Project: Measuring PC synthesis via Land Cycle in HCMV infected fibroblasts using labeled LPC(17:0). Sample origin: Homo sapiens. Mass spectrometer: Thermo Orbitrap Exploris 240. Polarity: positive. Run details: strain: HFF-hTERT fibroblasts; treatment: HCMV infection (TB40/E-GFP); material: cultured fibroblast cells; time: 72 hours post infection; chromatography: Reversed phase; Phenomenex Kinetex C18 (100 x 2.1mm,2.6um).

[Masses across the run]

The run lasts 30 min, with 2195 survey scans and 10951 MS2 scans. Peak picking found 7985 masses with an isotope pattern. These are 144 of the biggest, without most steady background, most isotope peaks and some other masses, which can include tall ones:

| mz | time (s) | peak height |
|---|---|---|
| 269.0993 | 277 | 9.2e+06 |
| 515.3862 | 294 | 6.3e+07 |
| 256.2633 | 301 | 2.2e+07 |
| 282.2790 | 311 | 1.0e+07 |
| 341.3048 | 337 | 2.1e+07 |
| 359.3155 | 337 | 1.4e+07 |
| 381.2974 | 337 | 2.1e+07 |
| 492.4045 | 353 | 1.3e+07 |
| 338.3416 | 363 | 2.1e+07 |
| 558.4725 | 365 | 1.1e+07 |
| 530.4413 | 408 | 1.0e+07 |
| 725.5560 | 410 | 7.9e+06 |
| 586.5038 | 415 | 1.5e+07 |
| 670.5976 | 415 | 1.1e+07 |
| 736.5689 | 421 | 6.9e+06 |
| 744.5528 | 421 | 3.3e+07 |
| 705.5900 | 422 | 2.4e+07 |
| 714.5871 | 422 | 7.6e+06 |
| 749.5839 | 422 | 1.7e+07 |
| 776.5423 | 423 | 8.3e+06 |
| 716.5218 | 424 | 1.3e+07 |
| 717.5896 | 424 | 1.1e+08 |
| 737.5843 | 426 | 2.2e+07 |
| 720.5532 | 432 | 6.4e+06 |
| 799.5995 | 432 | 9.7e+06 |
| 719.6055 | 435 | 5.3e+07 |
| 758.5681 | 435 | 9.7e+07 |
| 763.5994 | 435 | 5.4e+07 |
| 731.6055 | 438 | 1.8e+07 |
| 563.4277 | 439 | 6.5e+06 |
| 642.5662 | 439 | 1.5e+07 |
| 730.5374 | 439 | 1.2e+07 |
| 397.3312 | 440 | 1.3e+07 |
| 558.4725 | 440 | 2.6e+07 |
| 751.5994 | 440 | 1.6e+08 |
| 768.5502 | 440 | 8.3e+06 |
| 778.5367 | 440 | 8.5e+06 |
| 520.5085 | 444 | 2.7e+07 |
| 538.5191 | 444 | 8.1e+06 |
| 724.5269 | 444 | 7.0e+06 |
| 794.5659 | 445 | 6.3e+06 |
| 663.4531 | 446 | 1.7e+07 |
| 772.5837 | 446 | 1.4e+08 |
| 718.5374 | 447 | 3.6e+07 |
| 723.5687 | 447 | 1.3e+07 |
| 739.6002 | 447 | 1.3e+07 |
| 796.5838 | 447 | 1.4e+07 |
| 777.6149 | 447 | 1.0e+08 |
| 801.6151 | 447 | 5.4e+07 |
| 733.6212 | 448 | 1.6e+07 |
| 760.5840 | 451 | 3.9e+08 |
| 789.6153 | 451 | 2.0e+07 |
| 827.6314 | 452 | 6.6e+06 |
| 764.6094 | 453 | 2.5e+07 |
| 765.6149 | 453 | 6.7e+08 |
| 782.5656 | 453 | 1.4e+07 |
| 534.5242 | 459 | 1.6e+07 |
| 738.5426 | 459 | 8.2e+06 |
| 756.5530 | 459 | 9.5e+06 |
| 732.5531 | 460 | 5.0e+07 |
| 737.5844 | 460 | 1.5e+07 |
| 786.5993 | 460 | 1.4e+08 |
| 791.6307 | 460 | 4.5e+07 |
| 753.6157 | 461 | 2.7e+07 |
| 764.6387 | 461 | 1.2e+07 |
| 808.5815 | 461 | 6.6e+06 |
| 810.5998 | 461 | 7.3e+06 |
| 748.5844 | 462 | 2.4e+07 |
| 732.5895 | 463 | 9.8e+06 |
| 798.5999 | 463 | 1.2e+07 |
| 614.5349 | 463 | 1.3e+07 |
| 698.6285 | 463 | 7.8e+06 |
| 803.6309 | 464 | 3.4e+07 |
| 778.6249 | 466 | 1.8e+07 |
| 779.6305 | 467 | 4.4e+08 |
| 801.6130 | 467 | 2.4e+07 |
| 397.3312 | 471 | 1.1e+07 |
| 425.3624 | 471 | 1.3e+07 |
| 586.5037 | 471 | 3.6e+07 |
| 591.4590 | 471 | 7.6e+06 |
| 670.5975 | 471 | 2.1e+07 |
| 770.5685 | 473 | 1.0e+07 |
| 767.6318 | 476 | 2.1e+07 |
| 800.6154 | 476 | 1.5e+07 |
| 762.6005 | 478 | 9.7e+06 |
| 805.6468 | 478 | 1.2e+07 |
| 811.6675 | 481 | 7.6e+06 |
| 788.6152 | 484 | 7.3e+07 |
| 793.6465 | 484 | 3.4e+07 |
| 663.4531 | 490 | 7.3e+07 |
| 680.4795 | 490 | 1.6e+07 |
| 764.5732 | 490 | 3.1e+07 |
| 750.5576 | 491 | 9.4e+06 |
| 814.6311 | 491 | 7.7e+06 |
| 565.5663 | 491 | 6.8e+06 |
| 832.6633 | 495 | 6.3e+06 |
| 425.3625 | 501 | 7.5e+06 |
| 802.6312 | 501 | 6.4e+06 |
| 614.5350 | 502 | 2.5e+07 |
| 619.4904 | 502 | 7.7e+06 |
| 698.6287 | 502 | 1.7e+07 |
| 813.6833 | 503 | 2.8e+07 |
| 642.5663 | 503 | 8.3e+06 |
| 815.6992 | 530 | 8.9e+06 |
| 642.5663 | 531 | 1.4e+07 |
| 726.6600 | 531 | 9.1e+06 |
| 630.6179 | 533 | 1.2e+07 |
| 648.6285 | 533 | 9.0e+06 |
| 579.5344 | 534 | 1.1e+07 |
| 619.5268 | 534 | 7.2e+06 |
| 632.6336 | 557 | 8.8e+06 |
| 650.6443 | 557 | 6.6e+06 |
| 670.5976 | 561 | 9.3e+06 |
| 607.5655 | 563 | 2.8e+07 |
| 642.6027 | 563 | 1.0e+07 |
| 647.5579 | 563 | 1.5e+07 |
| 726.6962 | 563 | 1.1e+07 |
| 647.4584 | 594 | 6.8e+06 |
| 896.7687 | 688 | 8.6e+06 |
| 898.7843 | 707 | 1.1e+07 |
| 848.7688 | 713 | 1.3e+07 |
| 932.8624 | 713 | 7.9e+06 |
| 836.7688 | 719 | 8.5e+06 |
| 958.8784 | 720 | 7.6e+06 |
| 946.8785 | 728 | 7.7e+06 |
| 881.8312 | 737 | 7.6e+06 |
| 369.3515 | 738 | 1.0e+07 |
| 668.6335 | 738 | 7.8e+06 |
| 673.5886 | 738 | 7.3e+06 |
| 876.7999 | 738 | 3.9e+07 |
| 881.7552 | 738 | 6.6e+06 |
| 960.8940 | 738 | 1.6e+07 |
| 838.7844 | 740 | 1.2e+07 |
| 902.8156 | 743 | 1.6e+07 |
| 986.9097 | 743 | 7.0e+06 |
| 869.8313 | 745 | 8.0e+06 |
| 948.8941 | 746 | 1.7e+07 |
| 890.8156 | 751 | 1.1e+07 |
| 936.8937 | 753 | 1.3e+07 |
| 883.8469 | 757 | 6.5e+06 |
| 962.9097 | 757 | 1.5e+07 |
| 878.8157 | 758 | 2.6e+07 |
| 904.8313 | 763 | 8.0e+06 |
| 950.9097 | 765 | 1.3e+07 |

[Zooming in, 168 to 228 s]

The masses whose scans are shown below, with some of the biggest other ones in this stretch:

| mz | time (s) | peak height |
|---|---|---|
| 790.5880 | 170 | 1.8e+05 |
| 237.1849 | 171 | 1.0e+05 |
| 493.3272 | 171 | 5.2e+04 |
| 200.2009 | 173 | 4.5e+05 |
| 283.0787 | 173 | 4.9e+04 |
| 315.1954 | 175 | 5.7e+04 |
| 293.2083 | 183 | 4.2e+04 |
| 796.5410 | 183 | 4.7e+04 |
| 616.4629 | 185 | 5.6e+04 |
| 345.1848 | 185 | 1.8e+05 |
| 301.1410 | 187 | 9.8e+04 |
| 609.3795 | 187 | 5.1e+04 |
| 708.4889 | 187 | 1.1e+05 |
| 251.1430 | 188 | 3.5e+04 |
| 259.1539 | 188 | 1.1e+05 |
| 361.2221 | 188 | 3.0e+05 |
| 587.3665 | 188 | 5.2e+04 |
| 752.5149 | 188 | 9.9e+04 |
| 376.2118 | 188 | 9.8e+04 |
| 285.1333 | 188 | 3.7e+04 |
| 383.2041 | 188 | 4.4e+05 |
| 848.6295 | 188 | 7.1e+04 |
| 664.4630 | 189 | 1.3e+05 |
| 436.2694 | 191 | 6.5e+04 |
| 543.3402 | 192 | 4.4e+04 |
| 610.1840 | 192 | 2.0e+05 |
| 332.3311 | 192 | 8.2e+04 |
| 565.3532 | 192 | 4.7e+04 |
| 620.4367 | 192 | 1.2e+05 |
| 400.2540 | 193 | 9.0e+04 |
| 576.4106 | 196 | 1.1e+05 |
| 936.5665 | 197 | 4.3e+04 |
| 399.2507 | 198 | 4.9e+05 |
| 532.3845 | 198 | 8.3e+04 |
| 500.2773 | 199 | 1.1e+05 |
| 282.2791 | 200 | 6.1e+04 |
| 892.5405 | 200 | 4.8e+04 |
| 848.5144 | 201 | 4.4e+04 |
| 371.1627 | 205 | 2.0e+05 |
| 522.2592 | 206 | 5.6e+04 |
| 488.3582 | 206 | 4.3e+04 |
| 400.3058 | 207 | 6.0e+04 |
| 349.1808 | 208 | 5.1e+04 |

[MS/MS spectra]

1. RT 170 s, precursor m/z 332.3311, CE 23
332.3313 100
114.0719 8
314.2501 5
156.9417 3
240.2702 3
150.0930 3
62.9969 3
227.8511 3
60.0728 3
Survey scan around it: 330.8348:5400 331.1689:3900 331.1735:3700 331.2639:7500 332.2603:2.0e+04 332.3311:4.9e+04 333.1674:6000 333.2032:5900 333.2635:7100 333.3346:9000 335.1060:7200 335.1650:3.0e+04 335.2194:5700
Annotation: Best ion formula, uncertain: C23H42N+.

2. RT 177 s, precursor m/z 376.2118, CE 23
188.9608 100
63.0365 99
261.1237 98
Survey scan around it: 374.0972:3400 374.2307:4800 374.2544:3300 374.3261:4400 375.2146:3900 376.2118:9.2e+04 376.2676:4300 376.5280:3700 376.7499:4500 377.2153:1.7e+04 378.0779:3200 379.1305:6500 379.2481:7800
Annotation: Best ion formula, uncertain: C21H30NO5+. Another ion of the same compound would help confirm this. Some main peaks are unassigned, so the spectrum may be mixed.

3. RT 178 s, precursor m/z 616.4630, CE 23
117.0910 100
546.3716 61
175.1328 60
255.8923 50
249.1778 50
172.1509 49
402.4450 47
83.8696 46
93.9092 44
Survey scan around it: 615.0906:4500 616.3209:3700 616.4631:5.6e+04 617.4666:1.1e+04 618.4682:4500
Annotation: The ion is C30H66NO11+. A better scan would help confirm this. Some main peaks are unassigned, so the spectrum may be mixed.

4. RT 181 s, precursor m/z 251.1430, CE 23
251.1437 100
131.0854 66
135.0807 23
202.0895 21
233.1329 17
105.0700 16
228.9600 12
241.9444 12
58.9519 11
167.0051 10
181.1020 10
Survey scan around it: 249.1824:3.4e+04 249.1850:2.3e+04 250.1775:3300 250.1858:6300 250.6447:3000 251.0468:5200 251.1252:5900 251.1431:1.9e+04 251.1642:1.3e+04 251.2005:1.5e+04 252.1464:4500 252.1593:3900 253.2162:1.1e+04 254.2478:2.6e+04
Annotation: The ion is C18H19O+. Estimated probability 1.00.
Peaks:
105.0700: C8H9+
131.0854: C10H11+
135.0807: C9H11O+
181.1020: C14H13+ (loss of C4H6O)
233.1329: C18H17+ (loss of H2O)
251.1437: C18H19O+ (precursor)

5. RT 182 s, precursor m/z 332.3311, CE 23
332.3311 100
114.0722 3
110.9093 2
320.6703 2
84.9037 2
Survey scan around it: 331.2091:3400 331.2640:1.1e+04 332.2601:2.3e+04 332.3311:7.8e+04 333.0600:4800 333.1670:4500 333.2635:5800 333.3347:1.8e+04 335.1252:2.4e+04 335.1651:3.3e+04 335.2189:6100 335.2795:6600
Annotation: Best ion formula, uncertain: C23H42N+.

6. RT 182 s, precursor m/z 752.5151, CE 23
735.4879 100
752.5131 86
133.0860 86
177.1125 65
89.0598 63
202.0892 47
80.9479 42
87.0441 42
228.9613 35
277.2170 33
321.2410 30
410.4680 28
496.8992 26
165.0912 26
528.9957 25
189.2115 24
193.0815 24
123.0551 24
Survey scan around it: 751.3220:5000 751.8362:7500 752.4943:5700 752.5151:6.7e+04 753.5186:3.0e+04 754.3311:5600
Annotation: C38H74NO13+; most likely C38H70O13 as [M+NH4]+. No structure assigned. Estimated probability 0.92.
Structure candidates for C38H70O13 [M+NH4]+, most likely first:
43% CC(C)(C)CC(C)(C)c1ccc(OCCOCCOCCOCCOCCOCCOCCOCCOCCOCCOCCOCCO)cc1
32% CCCCCCCCc1ccc(OCCOCCOCCOCCOCCOCCOCCOCCOCCOCCOCCOCCO)cc1
25% other
Peaks:
87.0441: C4H7O2+
89.0598: C4H9O2+
133.0860: C6H13O3+
165.0912: C10H13O2+
177.1125: C8H17O4+
277.2170: C18H29O2+
735.4879: C38H71O13+ (loss of NH3)
752.5131: C38H74NO13+ (precursor)

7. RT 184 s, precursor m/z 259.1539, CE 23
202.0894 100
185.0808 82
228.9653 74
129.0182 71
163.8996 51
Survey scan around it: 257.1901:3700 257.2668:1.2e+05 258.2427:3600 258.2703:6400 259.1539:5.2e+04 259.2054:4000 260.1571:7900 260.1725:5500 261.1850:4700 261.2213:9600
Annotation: The ion is C13H23O5+. A better scan would help confirm this.

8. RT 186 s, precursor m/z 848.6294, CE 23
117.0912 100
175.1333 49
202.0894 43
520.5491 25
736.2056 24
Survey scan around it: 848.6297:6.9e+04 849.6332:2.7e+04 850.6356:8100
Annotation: Likely CC(O)COC(C)COC(C)COC(C)COC(C)COC(C)COC(C)COC(C)COC(C)COC(C)COC(C)COC(C)COC(C)COC(C)CO (C42H86O15, [M+NH4]+). A better scan would help confirm this. Estimated probability 0.73.
Structure candidates for C42H86O15 [M+NH4]+, most likely first:
73% CC(O)COC(C)COC(C)COC(C)COC(C)COC(C)COC(C)COC(C)COC(C)COC(C)COC(C)COC(C)COC(C)COC(C)CO
27% other
Peaks:
117.0912: C6H13O2+
175.1333: C9H19O3+

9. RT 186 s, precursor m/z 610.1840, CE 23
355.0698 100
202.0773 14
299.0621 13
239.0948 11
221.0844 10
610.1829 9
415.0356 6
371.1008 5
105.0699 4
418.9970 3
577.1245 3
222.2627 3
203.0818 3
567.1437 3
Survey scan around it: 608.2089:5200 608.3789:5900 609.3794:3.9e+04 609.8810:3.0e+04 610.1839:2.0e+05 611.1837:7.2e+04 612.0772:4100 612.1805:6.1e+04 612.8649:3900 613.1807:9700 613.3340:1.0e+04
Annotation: Likely siloxane background ion. Estimated probability 0.95.

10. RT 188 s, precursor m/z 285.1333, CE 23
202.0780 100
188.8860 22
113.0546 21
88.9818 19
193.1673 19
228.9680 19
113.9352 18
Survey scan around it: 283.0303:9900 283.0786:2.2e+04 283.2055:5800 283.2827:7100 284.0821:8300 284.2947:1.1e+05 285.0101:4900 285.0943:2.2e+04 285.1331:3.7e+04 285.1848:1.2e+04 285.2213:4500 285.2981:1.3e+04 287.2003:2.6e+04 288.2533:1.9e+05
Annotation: The ion is C14H21O6+. A better scan would help confirm this. The spectrum may be mixed.

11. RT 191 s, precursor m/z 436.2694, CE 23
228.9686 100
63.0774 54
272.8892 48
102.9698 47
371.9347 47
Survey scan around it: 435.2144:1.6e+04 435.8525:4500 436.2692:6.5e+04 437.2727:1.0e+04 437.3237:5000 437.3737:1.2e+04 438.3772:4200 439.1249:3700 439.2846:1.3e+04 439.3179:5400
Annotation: Best ion formula, uncertain: C24H38NO6+. Another ion of the same compound would help confirm this. Some main peaks are unassigned, so the spectrum may be mixed.

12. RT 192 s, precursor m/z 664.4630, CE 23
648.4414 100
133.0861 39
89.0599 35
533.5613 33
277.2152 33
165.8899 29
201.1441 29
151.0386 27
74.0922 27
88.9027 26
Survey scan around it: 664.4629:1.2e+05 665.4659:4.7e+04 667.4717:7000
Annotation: Best ion formula, uncertain: C34H66NO11+.

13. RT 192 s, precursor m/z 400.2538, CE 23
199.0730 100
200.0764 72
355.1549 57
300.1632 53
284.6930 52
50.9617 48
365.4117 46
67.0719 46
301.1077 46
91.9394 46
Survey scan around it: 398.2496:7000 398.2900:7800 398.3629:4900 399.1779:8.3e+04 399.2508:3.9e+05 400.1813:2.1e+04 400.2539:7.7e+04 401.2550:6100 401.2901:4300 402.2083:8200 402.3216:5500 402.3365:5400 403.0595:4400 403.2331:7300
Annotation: The ion is C18H40O7P+. What was isolated is the M+1 isotope of that ion.

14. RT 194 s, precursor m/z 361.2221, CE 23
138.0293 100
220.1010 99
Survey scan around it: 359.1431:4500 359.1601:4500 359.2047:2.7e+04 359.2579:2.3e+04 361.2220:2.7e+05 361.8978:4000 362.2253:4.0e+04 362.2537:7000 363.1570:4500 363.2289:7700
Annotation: Best ion formula, uncertain: C18H33O7+. A better scan would help confirm this.

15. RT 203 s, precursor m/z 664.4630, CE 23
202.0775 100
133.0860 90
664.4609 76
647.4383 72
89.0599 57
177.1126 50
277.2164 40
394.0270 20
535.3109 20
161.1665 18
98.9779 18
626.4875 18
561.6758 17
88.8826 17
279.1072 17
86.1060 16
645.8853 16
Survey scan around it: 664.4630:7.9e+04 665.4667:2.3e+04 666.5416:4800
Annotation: C34H66NO11+; most likely C34H62O11 as [M+NH4]+. No structure assigned. Estimated probability 0.92. Class: Benzene and substituted derivatives.
Structure candidates for C34H62O11 [M+NH4]+, most likely first:
50% Oxtoxynol-10, CC(C)(C)CC(C)(C)c1ccc(OCCOCCOCCOCCOCCOCCOCCOCCOCCOCCO)cc1
4% CCCCCC(C)(C)c1ccc(OCCOCCOCCOCCOCCOCCOCCOCCOCCOCCO)cc1
46% other
Peaks:
89.0599: C4H9O2+
133.0860: C6H13O3+
177.1126: C8H17O4+
202.0775: C16H10+•
277.2164: C18H29O2+
279.1072: C11H19O8+
535.3109: C26H47O11+
647.4383: C34H63O11+ (loss of NH3)
664.4609: C34H66NO11+ (precursor)

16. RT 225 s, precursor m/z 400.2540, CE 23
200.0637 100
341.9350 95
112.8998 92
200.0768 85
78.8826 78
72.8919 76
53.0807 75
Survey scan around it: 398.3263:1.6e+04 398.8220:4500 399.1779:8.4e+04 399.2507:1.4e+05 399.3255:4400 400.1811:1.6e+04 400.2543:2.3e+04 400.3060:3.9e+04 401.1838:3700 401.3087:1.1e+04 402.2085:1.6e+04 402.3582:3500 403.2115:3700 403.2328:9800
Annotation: Best ion formula, uncertain: C18H40O7P+. What was isolated is the M+1 isotope of that ion. The spectrum may be mixed.

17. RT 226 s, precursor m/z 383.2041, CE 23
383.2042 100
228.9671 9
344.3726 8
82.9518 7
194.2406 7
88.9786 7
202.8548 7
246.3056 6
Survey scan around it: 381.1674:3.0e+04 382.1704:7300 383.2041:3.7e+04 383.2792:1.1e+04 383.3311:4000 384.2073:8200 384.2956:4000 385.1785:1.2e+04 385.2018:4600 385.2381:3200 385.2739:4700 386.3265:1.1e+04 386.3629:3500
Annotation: Best ion formula, uncertain: C18H32NaO7+. A better scan would help confirm this.

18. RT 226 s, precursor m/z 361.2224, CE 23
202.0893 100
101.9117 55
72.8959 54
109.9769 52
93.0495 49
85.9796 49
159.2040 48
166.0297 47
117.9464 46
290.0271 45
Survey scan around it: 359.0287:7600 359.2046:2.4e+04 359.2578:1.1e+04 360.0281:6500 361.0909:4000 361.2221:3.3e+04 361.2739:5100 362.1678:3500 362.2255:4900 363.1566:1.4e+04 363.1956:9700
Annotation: Best ion formula, uncertain: C18H33O7+. A better scan would help confirm this. Some main peaks are unassigned, so the spectrum may be mixed.

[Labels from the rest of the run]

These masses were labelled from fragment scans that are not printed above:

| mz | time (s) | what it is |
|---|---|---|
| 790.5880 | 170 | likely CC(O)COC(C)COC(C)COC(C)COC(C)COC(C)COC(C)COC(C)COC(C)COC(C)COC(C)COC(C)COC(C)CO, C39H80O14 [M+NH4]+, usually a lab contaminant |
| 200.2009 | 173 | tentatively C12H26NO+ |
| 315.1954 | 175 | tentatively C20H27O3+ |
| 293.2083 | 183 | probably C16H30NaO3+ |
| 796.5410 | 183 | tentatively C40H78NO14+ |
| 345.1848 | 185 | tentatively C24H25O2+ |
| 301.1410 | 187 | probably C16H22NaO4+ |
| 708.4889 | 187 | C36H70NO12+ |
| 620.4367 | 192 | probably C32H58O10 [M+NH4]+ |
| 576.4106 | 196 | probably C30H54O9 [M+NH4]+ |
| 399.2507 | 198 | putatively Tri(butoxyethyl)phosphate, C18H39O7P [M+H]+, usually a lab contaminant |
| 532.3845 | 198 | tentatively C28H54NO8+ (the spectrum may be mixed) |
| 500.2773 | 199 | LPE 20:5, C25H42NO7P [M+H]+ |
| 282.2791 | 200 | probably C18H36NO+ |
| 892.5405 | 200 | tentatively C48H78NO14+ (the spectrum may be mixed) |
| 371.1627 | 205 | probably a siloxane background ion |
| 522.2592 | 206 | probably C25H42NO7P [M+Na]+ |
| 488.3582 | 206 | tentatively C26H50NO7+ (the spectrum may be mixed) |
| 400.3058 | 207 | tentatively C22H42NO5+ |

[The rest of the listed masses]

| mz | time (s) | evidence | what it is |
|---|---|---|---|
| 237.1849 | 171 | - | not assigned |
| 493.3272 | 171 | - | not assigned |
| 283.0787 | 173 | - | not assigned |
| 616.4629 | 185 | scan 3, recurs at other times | probably C30H66NO11+ (the spectrum may be mixed) (perhaps background, or a peak's tail) |
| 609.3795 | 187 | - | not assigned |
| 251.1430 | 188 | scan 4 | C18H19O+ |
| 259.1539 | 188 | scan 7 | probably C13H23O5+ |
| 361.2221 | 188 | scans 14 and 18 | tentatively C18H33O7+ |
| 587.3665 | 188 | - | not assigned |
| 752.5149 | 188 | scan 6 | probably C38H70O13 [M+NH4]+ |
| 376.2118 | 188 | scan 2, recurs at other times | tentatively C21H30NO5+ (the spectrum may be mixed) (perhaps background, or a peak's tail) |
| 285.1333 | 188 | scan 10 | probably C14H21O6+ (the spectrum may be mixed) |
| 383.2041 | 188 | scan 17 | tentatively C18H32NaO7+ |
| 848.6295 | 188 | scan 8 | likely CC(O)COC(C)COC(C)COC(C)COC(C)COC(C)COC(C)COC(C)COC(C)COC(C)COC(C)COC(C)COC(C)COC(C)CO, C42H86O15 [M+NH4]+, usually a lab contaminant |
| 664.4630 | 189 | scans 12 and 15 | probably C34H62O11 [M+NH4]+ |
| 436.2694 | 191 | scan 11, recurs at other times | tentatively C24H38NO6+ (the spectrum may be mixed) (perhaps background, or a peak's tail) |
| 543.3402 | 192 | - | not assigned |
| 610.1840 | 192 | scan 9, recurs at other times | probably a siloxane background ion (perhaps background, or a peak's tail) |
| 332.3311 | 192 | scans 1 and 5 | tentatively C23H42N+ |
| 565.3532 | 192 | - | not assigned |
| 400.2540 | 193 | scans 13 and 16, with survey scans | probably an isotope peak of 399.2507 |
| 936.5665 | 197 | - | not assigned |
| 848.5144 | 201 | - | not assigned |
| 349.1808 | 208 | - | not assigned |